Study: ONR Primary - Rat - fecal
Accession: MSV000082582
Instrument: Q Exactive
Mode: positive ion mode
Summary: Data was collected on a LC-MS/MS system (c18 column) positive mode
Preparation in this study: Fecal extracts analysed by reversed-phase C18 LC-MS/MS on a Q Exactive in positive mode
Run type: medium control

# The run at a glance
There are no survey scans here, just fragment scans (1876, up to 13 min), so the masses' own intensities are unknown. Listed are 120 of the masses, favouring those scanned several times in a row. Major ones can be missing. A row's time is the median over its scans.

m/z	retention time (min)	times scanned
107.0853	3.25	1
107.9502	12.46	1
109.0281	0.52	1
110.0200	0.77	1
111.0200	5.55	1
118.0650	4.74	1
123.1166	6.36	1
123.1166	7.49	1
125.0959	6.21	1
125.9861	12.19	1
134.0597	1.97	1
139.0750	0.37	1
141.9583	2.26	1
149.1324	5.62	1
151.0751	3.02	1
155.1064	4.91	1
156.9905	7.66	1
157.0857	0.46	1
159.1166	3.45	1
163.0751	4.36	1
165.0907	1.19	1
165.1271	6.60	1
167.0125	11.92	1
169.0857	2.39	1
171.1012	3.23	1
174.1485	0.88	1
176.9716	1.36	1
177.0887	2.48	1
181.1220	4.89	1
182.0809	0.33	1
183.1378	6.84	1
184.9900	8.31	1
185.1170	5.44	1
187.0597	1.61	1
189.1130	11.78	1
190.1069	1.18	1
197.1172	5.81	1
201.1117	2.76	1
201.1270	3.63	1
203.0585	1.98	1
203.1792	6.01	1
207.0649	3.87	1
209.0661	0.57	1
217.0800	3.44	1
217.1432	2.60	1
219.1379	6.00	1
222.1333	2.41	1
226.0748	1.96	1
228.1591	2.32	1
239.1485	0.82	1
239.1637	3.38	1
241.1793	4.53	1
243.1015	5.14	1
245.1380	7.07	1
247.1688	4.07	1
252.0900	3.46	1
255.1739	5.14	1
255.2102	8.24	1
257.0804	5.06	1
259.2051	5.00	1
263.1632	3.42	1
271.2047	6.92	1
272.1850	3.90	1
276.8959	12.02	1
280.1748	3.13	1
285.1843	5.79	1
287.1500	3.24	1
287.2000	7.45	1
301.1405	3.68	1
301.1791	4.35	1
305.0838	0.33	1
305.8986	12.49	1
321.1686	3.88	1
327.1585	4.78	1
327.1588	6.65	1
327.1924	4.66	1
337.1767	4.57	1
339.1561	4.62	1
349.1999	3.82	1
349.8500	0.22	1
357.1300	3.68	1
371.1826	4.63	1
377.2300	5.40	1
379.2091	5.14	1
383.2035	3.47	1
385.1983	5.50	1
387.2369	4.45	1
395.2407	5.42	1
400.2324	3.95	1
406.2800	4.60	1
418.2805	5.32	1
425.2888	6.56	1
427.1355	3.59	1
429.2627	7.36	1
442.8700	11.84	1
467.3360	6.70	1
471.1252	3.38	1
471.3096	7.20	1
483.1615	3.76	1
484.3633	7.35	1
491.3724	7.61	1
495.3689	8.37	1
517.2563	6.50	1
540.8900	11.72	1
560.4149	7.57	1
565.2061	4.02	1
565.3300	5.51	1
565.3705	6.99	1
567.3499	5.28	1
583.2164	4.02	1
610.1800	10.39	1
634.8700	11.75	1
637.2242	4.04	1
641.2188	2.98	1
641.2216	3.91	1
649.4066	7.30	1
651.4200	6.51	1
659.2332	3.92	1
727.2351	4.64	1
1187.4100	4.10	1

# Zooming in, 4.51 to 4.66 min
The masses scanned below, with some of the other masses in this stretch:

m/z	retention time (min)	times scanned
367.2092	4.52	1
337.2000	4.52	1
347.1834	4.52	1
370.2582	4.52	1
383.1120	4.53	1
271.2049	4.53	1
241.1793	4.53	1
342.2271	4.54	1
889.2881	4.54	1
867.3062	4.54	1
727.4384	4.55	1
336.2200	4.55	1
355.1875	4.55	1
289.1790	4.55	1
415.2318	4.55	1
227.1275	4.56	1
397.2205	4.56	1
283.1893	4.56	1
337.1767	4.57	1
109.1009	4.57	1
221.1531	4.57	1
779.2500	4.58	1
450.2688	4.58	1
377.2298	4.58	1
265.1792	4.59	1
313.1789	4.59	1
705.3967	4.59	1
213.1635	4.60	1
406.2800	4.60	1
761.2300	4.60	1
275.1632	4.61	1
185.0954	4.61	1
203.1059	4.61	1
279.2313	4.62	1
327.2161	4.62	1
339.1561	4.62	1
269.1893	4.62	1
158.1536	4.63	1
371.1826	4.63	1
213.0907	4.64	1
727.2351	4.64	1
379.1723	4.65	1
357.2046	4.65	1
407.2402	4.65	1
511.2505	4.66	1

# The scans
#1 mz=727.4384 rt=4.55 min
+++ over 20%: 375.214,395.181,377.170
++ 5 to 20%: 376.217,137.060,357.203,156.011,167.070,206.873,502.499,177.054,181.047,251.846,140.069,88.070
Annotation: Best ion formula, uncertain: C40H64NaO10+. (p = 0.66).
Peak assignments: m/z 375.214 C20H32NaO5+ | m/z 357.203 C20H30NaO4+ | m/z 181.047 C7H10NaO4+ | m/z 177.054 C10H9O3+ | m/z 167.070 C9H11O3+ | m/z 137.060 C8H9O2+

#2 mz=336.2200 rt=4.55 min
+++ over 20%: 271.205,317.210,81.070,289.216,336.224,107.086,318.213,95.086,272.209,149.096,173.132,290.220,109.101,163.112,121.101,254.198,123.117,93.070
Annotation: Low-mass fragments fit 173.132 C13H17+, 123.117 C9H15+, 121.101 C9H13+, 109.101 C8H13+, 107.086 C8H11+, 95.086 C7H11+, 93.070 C7H9+, 81.070 C6H9+.

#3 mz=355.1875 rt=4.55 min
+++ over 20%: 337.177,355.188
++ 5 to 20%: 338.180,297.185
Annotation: C20H28NaO4+; most likely C20H28O4 as [M+Na]+. No structure assigned. (p = 0.97).
Peak assignments: m/z 355.188 C20H28NaO4+ (precursor) | m/z 337.177 C20H26NaO3+ (H2O lost) | m/z 297.185 C20H25O2+
Chance of each structure for C20H28O4 [M+Na]+: CC(C)(O)c1ccc2c(c1)C(O)CC1C(C)(C(=O)O)CCCC21C 0.08 | Horminone, CC(C)C1=C(O)C2=C(C(=O)C1=O)C1(C)CCCC(C)(C)C1CC2O 0.06 | Jatrointelone L from S.guyanensis, CC1CC2C(CCC3(C)OC3C3=C(C1=O)C(O)C(C)C3=O)C2(C)C 0.04 | something else 0.82

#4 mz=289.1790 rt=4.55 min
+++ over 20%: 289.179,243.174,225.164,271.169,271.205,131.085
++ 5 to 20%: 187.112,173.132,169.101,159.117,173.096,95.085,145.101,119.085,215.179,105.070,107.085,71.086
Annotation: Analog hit: 7-hydroxy-1,4a-dimethyl-9-oxo-7-propan-2-yl-2,3,4,4b,5,6,10,10a-octahydrophenanthrene-1-carboxylic acid | CC(C)C1(O)C=C2C(=O)CC3C(C)(C(=O)O)CCCC3(C)C2CC1 | [M+H-H2O]+ | delta -28.0313 | -C2H4. Ion formula C18H25O3+. The scaffold is a hypothesis.
Peak assignments: m/z 289.179 C18H25O3+ (precursor) | m/z 271.169 C18H23O2+ (H2O lost) | m/z 243.174 C17H23O+ (CH2O2 lost) | m/z 225.164 C17H21+ (CH2O2 + H2O lost) | m/z 215.179 C16H23+ (C2H2O3 lost) | m/z 187.112 C13H15O+ | m/z 173.132 C13H17+ | m/z 173.096 C12H13O+ | m/z 169.101 C13H13+ | m/z 159.117 C12H15+ | m/z 145.101 C11H13+ | m/z 131.085 C10H11+ | m/z 119.085 C9H11+ | m/z 107.085 C8H11+ | m/z 105.070 C8H9+ | m/z 95.085 C7H11+

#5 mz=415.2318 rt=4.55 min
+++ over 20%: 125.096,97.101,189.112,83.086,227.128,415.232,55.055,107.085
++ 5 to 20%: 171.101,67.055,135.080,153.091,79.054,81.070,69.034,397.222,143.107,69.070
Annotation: The ion is C21H35O8+. (p = 0.94).
Peak assignments: m/z 415.232 C21H35O8+ (precursor) | m/z 397.222 C21H33O7+ (H2O lost) | m/z 227.128 C12H19O4+ | m/z 189.112 C9H17O4+ | m/z 171.101 C9H15O3+ | m/z 153.091 C9H13O2+ | m/z 143.107 C8H15O2+ | m/z 135.080 C9H11O+ | m/z 125.096 C8H13O+ | m/z 107.085 C8H11+ | m/z 97.101 C7H13+ | m/z 83.086 C6H11+ | m/z 81.070 C6H9+ | m/z 79.054 C6H7+ | m/z 69.070 C5H9+ | m/z 69.034 C4H5O+ | m/z 67.055 C5H7+ | m/z 55.055 C4H7+

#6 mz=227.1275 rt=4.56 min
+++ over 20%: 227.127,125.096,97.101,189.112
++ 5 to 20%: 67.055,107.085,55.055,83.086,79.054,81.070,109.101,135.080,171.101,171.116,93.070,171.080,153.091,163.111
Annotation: The ion is C12H19O4+. Possibly formed in the source. (p = 1.00).
Peak assignments: m/z 227.127 C12H19O4+ (precursor) | m/z 189.112 C9H17O4+ (C3H2 lost) | m/z 171.101 C9H15O3+ (C3H4O lost) | m/z 163.111 C11H15O+ (CH2O2 + H2O lost) | m/z 153.091 C9H13O2+ (C3H6O2 lost) | m/z 135.080 C9H11O+ (C3H8O3 lost) | m/z 125.096 C8H13O+ | m/z 109.101 C8H13+ | m/z 107.085 C8H11+ | m/z 97.101 C7H13+ | m/z 93.070 C7H9+ | m/z 83.086 C6H11+ | m/z 81.070 C6H9+ | m/z 79.054 C6H7+ | m/z 67.055 C5H7+ | m/z 55.055 C4H7+

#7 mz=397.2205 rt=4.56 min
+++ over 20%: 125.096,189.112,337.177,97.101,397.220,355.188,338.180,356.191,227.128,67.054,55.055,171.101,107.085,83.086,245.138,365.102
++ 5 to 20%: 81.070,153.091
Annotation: Best ion formula, uncertain: C21H33O7+. This ion alone may not settle the call. (p = 0.69).
Peak assignments: m/z 397.220 C21H33O7+ (precursor) | m/z 245.138 C12H21O5+ | m/z 227.128 C12H19O4+ | m/z 189.112 C9H17O4+ | m/z 171.101 C9H15O3+ | m/z 153.091 C9H13O2+ | m/z 125.096 C8H13O+ | m/z 107.085 C8H11+ | m/z 97.101 C7H13+ | m/z 83.086 C6H11+ | m/z 81.070 C6H9+ | m/z 67.054 C5H7+ | m/z 55.055 C4H7+

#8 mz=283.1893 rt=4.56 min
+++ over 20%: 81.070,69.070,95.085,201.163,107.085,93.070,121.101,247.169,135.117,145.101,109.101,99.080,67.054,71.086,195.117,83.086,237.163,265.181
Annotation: Best ion formula, uncertain: C16H27O4+. (p = 0.83).
Peak assignments: m/z 247.169 C16H23O2+ (2 H2O lost) | m/z 201.163 C15H21+ | m/z 195.117 C15H15+ | m/z 145.101 C11H13+ | m/z 135.117 C10H15+ | m/z 121.101 C9H13+ | m/z 109.101 C8H13+ | m/z 107.085 C8H11+ | m/z 99.080 C6H11O+ | m/z 95.085 C7H11+ | m/z 93.070 C7H9+ | m/z 83.086 C6H11+ | m/z 81.070 C6H9+ | m/z 71.086 C5H11+ | m/z 69.070 C5H9+ | m/z 67.054 C5H7+

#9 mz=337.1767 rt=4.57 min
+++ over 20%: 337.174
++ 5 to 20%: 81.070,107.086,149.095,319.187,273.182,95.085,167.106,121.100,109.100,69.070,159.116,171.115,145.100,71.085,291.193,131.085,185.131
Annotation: Low-mass fragments fit 107.086 C8H11+, 95.085 C7H11+, 81.070 C6H9+, 71.085 C5H11+, 69.070 C5H9+.

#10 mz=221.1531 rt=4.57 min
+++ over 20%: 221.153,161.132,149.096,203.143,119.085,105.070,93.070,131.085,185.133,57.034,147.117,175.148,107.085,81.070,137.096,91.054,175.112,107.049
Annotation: The ion is C14H21O2+. (p = 1.00).
Peak assignments: m/z 221.153 C14H21O2+ (precursor) | m/z 203.143 C14H19O+ (H2O lost) | m/z 185.133 C14H17+ (2 H2O lost) | m/z 175.148 C13H19+ (CH2O2 lost) | m/z 175.112 C12H15O+ (C2H6O lost) | m/z 161.132 C12H17+ (C2H4O2 lost) | m/z 149.096 C10H13O+ (C4H8O lost) | m/z 147.117 C11H15+ (C3H6O2 lost) | m/z 137.096 C9H13O+ (C5H8O lost) | m/z 131.085 C10H11+ (C4H10O2 lost) | m/z 119.085 C9H11+ | m/z 107.085 C8H11+ | m/z 107.049 C7H7O+ | m/z 105.070 C8H9+ | m/z 93.070 C7H9+ | m/z 91.054 C7H7+ | m/z 81.070 C6H9+ | m/z 57.034 C3H5O+

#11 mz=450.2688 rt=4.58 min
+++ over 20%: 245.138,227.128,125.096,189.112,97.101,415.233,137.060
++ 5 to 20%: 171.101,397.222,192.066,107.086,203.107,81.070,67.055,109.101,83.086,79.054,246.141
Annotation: Best ion formula, uncertain: C21H40NO9+.
Peak assignments: m/z 415.233 C21H35O8+ (H2O + NH3 lost) | m/z 397.222 C21H33O7+ (2 H2O + NH3 lost) | m/z 245.138 C12H21O5+ | m/z 227.128 C12H19O4+ | m/z 203.107 C13H15O2+ | m/z 192.066 C10H10NO3+ | m/z 189.112 C9H17O4+ | m/z 171.101 C9H15O3+ | m/z 137.060 C8H9O2+ | m/z 125.096 C8H13O+ | m/z 109.101 C8H13+ | m/z 107.086 C8H11+ | m/z 97.101 C7H13+ | m/z 83.086 C6H11+ | m/z 81.070 C6H9+ | m/z 79.054 C6H7+ | m/z 67.055 C5H7+

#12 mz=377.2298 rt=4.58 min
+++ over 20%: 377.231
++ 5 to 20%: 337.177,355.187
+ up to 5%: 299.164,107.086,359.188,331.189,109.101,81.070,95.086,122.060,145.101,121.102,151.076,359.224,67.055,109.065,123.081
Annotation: Best ion formula, uncertain: C20H34NaO5+. A better scan would help confirm this.

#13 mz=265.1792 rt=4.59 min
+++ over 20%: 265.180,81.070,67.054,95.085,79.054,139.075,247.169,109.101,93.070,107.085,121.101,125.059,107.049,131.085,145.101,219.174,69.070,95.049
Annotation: The ion is C16H25O3+. (p = 1.00).
Peak assignments: m/z 265.180 C16H25O3+ (precursor) | m/z 247.169 C16H23O2+ (H2O lost) | m/z 219.174 C15H23O+ (CH2O2 lost) | m/z 145.101 C11H13+ | m/z 139.075 C8H11O2+ | m/z 131.085 C10H11+ | m/z 125.059 C7H9O2+ | m/z 121.101 C9H13+ | m/z 109.101 C8H13+ | m/z 107.085 C8H11+ | m/z 107.049 C7H7O+ | m/z 95.085 C7H11+ | m/z 95.049 C6H7O+ | m/z 93.070 C7H9+ | m/z 81.070 C6H9+ | m/z 79.054 C6H7+ | m/z 69.070 C5H9+ | m/z 67.054 C5H7+

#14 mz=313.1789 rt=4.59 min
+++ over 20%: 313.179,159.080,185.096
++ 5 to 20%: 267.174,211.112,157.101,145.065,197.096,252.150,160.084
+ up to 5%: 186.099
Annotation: The ion is C20H25O3+. (p = 1.00). Likely class: Prenol lipids.
Peak assignments: m/z 313.179 C20H25O3+ (precursor) | m/z 267.174 C19H23O+ (CH2O2 lost) | m/z 211.112 C15H15O+ | m/z 197.096 C14H13O+ | m/z 185.096 C13H13O+ | m/z 159.080 C11H11O+ | m/z 157.101 C12H13+ | m/z 145.065 C10H9O+

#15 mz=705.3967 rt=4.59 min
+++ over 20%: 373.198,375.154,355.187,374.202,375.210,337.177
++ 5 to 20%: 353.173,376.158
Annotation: Best ion formula, uncertain: C40H58NaO9+. This ion alone may not settle the call. (p = 0.59).
Peak assignments: m/z 375.210 C29H27+ | m/z 373.198 C20H30NaO5+ | m/z 353.173 C20H26NaO4+ | m/z 337.177 C20H26NaO3+

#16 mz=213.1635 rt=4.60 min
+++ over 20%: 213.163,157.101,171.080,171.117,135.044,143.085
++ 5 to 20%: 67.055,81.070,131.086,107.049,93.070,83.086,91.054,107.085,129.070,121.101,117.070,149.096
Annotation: The ion is C16H21+. (p = 1.00).
Peak assignments: m/z 213.163 C16H21+ (precursor) | m/z 171.117 C13H15+ (C3H6 lost) | m/z 157.101 C12H13+ (C4H8 lost) | m/z 143.085 C11H11+ (C5H10 lost) | m/z 131.086 C10H11+ (C6H10 lost) | m/z 129.070 C10H9+ (C6H12 lost) | m/z 121.101 C9H13+ (C7H8 lost) | m/z 117.070 C9H9+ (C7H12 lost) | m/z 107.085 C8H11+ | m/z 93.070 C7H9+ | m/z 91.054 C7H7+ | m/z 83.086 C6H11+ | m/z 81.070 C6H9+ | m/z 67.055 C5H7+

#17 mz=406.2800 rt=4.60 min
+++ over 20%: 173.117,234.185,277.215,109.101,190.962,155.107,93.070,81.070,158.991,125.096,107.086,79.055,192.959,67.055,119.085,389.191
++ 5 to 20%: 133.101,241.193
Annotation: Low-mass fragments fit 173.117 C9H17O3+, 155.107 C9H15O2+, 133.101 C10H13+, 125.096 C8H13O+, 119.085 C9H11+, 109.101 C8H13+, 107.086 C8H11+, 93.070 C7H9+, 81.070 C6H9+, 79.055 C6H7+, 67.055 C5H7+.

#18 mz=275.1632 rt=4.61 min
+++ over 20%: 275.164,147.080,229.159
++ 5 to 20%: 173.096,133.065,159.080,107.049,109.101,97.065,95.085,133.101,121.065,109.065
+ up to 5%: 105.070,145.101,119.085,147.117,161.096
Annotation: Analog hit: 7-hydroxy-1,4a-dimethyl-9-oxo-7-propan-2-yl-2,3,4,4b,5,6,10,10a-octahydrophenanthrene-1-carboxylic acid | CC(C)C1(O)C=C2C(=O)CC3C(C)(C(=O)O)CCCC3(C)C2CC1 | [M+H-H2O]+ | delta -42.0470 | -C3H6. That gives C17H23O3+. The scaffold is a hypothesis.
Peak assignments: m/z 275.164 C17H23O3+ (precursor) | m/z 229.159 C16H21O+ (CH2O2 lost) | m/z 173.096 C12H13O+ | m/z 161.096 C11H13O+ | m/z 159.080 C11H11O+ | m/z 147.117 C11H15+ | m/z 147.080 C10H11O+ | m/z 145.101 C11H13+ | m/z 133.101 C10H13+ | m/z 133.065 C9H9O+ | m/z 121.065 C8H9O+ | m/z 119.085 C9H11+ | m/z 109.101 C8H13+ | m/z 107.049 C7H7O+ | m/z 105.070 C8H9+ | m/z 95.085 C7H11+

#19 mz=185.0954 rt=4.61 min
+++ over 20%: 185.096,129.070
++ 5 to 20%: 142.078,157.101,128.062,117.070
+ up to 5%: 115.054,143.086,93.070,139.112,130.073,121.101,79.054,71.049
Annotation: The ion is C13H13O+. (p = 1.00).
Peak assignments: m/z 185.096 C13H13O+ (precursor) | m/z 157.101 C12H13+ (CO lost) | m/z 143.086 C11H11+ (C2H2O lost) | m/z 142.078 C11H10+• | m/z 129.070 C10H9+ (C3H4O lost) | m/z 128.062 C10H8+• | m/z 117.070 C9H9+ (C4H4O lost) | m/z 115.054 C9H7+ (C4H6O lost) | m/z 93.070 C7H9+ (C6H4O lost) | m/z 79.054 C6H7+ | m/z 71.049 C4H7O+

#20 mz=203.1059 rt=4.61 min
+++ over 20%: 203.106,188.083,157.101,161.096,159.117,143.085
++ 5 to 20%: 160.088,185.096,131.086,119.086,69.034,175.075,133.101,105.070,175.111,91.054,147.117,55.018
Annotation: The ion is C13H15O2+. (p = 0.96).
Peak assignments: m/z 203.106 C13H15O2+ (precursor) | m/z 188.083 C12H12O2+• | m/z 185.096 C13H13O+ (H2O lost) | m/z 175.111 C12H15O+ (CO lost) | m/z 175.075 C11H11O2+ (C2H4 lost) | m/z 161.096 C11H13O+ (C2H2O lost) | m/z 160.088 C11H12O+• | m/z 159.117 C12H15+ (CO2 lost) | m/z 157.101 C12H13+ (CH2O2 lost) | m/z 147.117 C11H15+ (C2O2 lost) | m/z 143.085 C11H11+ (C2H4O2 lost) | m/z 133.101 C10H13+ (C3H2O2 lost) | m/z 131.086 C10H11+ (C3H4O2 lost) | m/z 119.086 C9H11+ (C4H4O2 lost) | m/z 105.070 C8H9+ (C5H6O2 lost) | m/z 91.054 C7H7+ | m/z 69.034 C4H5O+ | m/z 55.018 C3H3O+

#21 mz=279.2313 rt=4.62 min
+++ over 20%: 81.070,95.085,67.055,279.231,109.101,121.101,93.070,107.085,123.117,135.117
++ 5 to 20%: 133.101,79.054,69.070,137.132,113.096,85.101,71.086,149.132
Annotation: The ion is C18H31O2+. (p = 1.00). Likely class: Fatty Acyls.
Peak assignments: m/z 279.231 C18H31O2+ (precursor) | m/z 149.132 C11H17+ | m/z 137.132 C10H17+ | m/z 135.117 C10H15+ | m/z 133.101 C10H13+ | m/z 123.117 C9H15+ | m/z 121.101 C9H13+ | m/z 113.096 C7H13O+ | m/z 109.101 C8H13+ | m/z 107.085 C8H11+ | m/z 95.085 C7H11+ | m/z 93.070 C7H9+ | m/z 85.101 C6H13+ | m/z 81.070 C6H9+ | m/z 79.054 C6H7+ | m/z 71.086 C5H11+ | m/z 69.070 C5H9+ | m/z 67.055 C5H7+

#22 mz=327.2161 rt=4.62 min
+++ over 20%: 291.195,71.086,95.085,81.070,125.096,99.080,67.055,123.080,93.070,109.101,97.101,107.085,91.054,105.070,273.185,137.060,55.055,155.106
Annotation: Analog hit: FA 18:3;O2 | [M+H-H2O]+ | delta +34.0055 | +H2O2. That gives C18H31O5+. The scaffold is a hypothesis.
Peak assignments: m/z 155.106 C9H15O2+ | m/z 125.096 C8H13O+ | m/z 123.080 C8H11O+ | m/z 109.101 C8H13+ | m/z 107.085 C8H11+ | m/z 105.070 C8H9+ | m/z 97.101 C7H13+ | m/z 95.085 C7H11+ | m/z 93.070 C7H9+ | m/z 91.054 C7H7+ | m/z 81.070 C6H9+ | m/z 67.055 C5H7+ | m/z 55.055 C4H7+

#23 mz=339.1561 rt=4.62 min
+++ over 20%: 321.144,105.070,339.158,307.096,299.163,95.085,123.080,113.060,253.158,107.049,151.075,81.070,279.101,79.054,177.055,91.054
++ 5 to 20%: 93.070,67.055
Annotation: Best ion formula, uncertain: C19H24NaO4+. This ion alone may not settle the call. (p = 0.75).
Peak assignments: m/z 339.158 C19H24NaO4+ (precursor) | m/z 299.163 C19H23O3+ (HNaO lost) | m/z 253.158 C18H21O+ (CH3NaO3 lost) | m/z 177.055 C10H9O3+ | m/z 151.075 C9H11O2+ | m/z 123.080 C8H11O+ | m/z 113.060 C6H9O2+ | m/z 107.049 C7H7O+ | m/z 105.070 C8H9+ | m/z 95.085 C7H11+ | m/z 93.070 C7H9+ | m/z 91.054 C7H7+ | m/z 81.070 C6H9+ | m/z 79.054 C6H7+ | m/z 67.055 C5H7+

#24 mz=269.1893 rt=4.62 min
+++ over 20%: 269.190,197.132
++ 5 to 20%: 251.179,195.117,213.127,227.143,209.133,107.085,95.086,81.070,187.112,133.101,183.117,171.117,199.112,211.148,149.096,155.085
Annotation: The ion is C19H25O+. (p = 0.99).
Peak assignments: m/z 269.190 C19H25O+ (precursor) | m/z 251.179 C19H23+ (H2O lost) | m/z 227.143 C16H19O+ (C3H6 lost) | m/z 213.127 C15H17O+ (C4H8 lost) | m/z 211.148 C16H19+ (C3H6O lost) | m/z 209.133 C16H17+ (C3H8O lost) | m/z 199.112 C14H15O+ (C5H10 lost) | m/z 197.132 C15H17+ (C4H8O lost) | m/z 195.117 C15H15+ (C4H10O lost) | m/z 187.112 C13H15O+ (C6H10 lost) | m/z 183.117 C14H15+ (C5H10O lost) | m/z 171.117 C13H15+ (C6H10O lost) | m/z 155.085 C12H11+ | m/z 149.096 C10H13O+ | m/z 133.101 C10H13+ | m/z 107.085 C8H11+ | m/z 95.086 C7H11+ | m/z 81.070 C6H9+

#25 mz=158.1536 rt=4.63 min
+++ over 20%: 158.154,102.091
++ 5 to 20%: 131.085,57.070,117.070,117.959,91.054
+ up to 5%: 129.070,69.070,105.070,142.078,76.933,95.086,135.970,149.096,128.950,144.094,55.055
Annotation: C9H20NO+; most likely C9H19NO as [M+H]+. No structure assigned. A better scan would help confirm this. (p = 0.91).
Peak assignments: m/z 158.154 C9H20NO+ (precursor) | m/z 102.091 C5H12NO+ (C4H8 lost) | m/z 95.086 C7H11+ | m/z 69.070 C5H9+ (C4H11NO lost) | m/z 57.070 C4H9+ | m/z 55.055 C4H7+

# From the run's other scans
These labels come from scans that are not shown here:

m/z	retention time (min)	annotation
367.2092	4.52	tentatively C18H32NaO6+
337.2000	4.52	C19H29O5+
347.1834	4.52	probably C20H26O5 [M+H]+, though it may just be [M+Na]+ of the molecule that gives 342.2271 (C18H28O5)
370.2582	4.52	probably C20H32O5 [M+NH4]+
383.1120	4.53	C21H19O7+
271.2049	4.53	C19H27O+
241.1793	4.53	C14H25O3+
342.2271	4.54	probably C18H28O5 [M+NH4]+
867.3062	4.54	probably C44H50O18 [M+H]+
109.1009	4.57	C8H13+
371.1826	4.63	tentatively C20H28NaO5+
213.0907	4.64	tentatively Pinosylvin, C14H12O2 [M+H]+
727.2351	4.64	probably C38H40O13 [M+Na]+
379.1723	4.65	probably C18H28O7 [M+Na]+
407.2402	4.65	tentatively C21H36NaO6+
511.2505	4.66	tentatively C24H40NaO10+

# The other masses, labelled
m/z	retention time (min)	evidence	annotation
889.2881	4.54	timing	probably [M+Na]+ of the molecule that gives 867.3062 (C44H50O18)
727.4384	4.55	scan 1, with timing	probably [2M+Na]+ of the molecule that gives 370.2582 (C20H32O5)
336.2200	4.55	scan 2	unknown
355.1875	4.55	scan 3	probably C20H28O4 [M+Na]+
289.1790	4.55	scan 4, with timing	probably [M+H-2H2O]+ of the molecule that gives 342.2271 (C18H28O5)
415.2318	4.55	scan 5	C21H35O8+
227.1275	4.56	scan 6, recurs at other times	C12H19O4+ (perhaps background, or a peak's tail)
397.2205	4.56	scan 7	tentatively C21H33O7+
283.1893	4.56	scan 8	tentatively C16H27O4+
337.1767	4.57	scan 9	unknown
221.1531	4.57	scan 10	C14H21O2+
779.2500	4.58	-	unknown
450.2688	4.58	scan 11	tentatively C21H40NO9+
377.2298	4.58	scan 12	tentatively C20H34NaO5+
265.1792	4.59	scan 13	C16H25O3+
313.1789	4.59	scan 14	C20H25O3+
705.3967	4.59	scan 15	tentatively C40H58NaO9+
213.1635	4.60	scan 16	C16H21+
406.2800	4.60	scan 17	unknown
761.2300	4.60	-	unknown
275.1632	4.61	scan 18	C17H23O3+
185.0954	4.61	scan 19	C13H13O+
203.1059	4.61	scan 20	C13H15O2+
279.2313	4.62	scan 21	C18H31O2+
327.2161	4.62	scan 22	C18H31O5+
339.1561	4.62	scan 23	tentatively C19H24NaO4+
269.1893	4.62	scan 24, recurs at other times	C19H25O+ (perhaps background, or a peak's tail)
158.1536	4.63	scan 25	probably C9H19NO [M+H]+
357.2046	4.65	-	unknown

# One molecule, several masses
- At 4.52 min, 2 masses probably come from one molecule, C20H32O5: 370.2582 [M+NH4]+ and 727.4384 [2M+Na]+.
- At 4.54 min, 2 masses probably come from one molecule, C18H28O5: 342.2271 [M+NH4]+ and 289.1790 [M+H-2H2O]+.
- At 4.54 min, 2 masses probably come from one molecule, C44H50O18: 867.3062 [M+H]+ and 889.2881 [M+Na]+.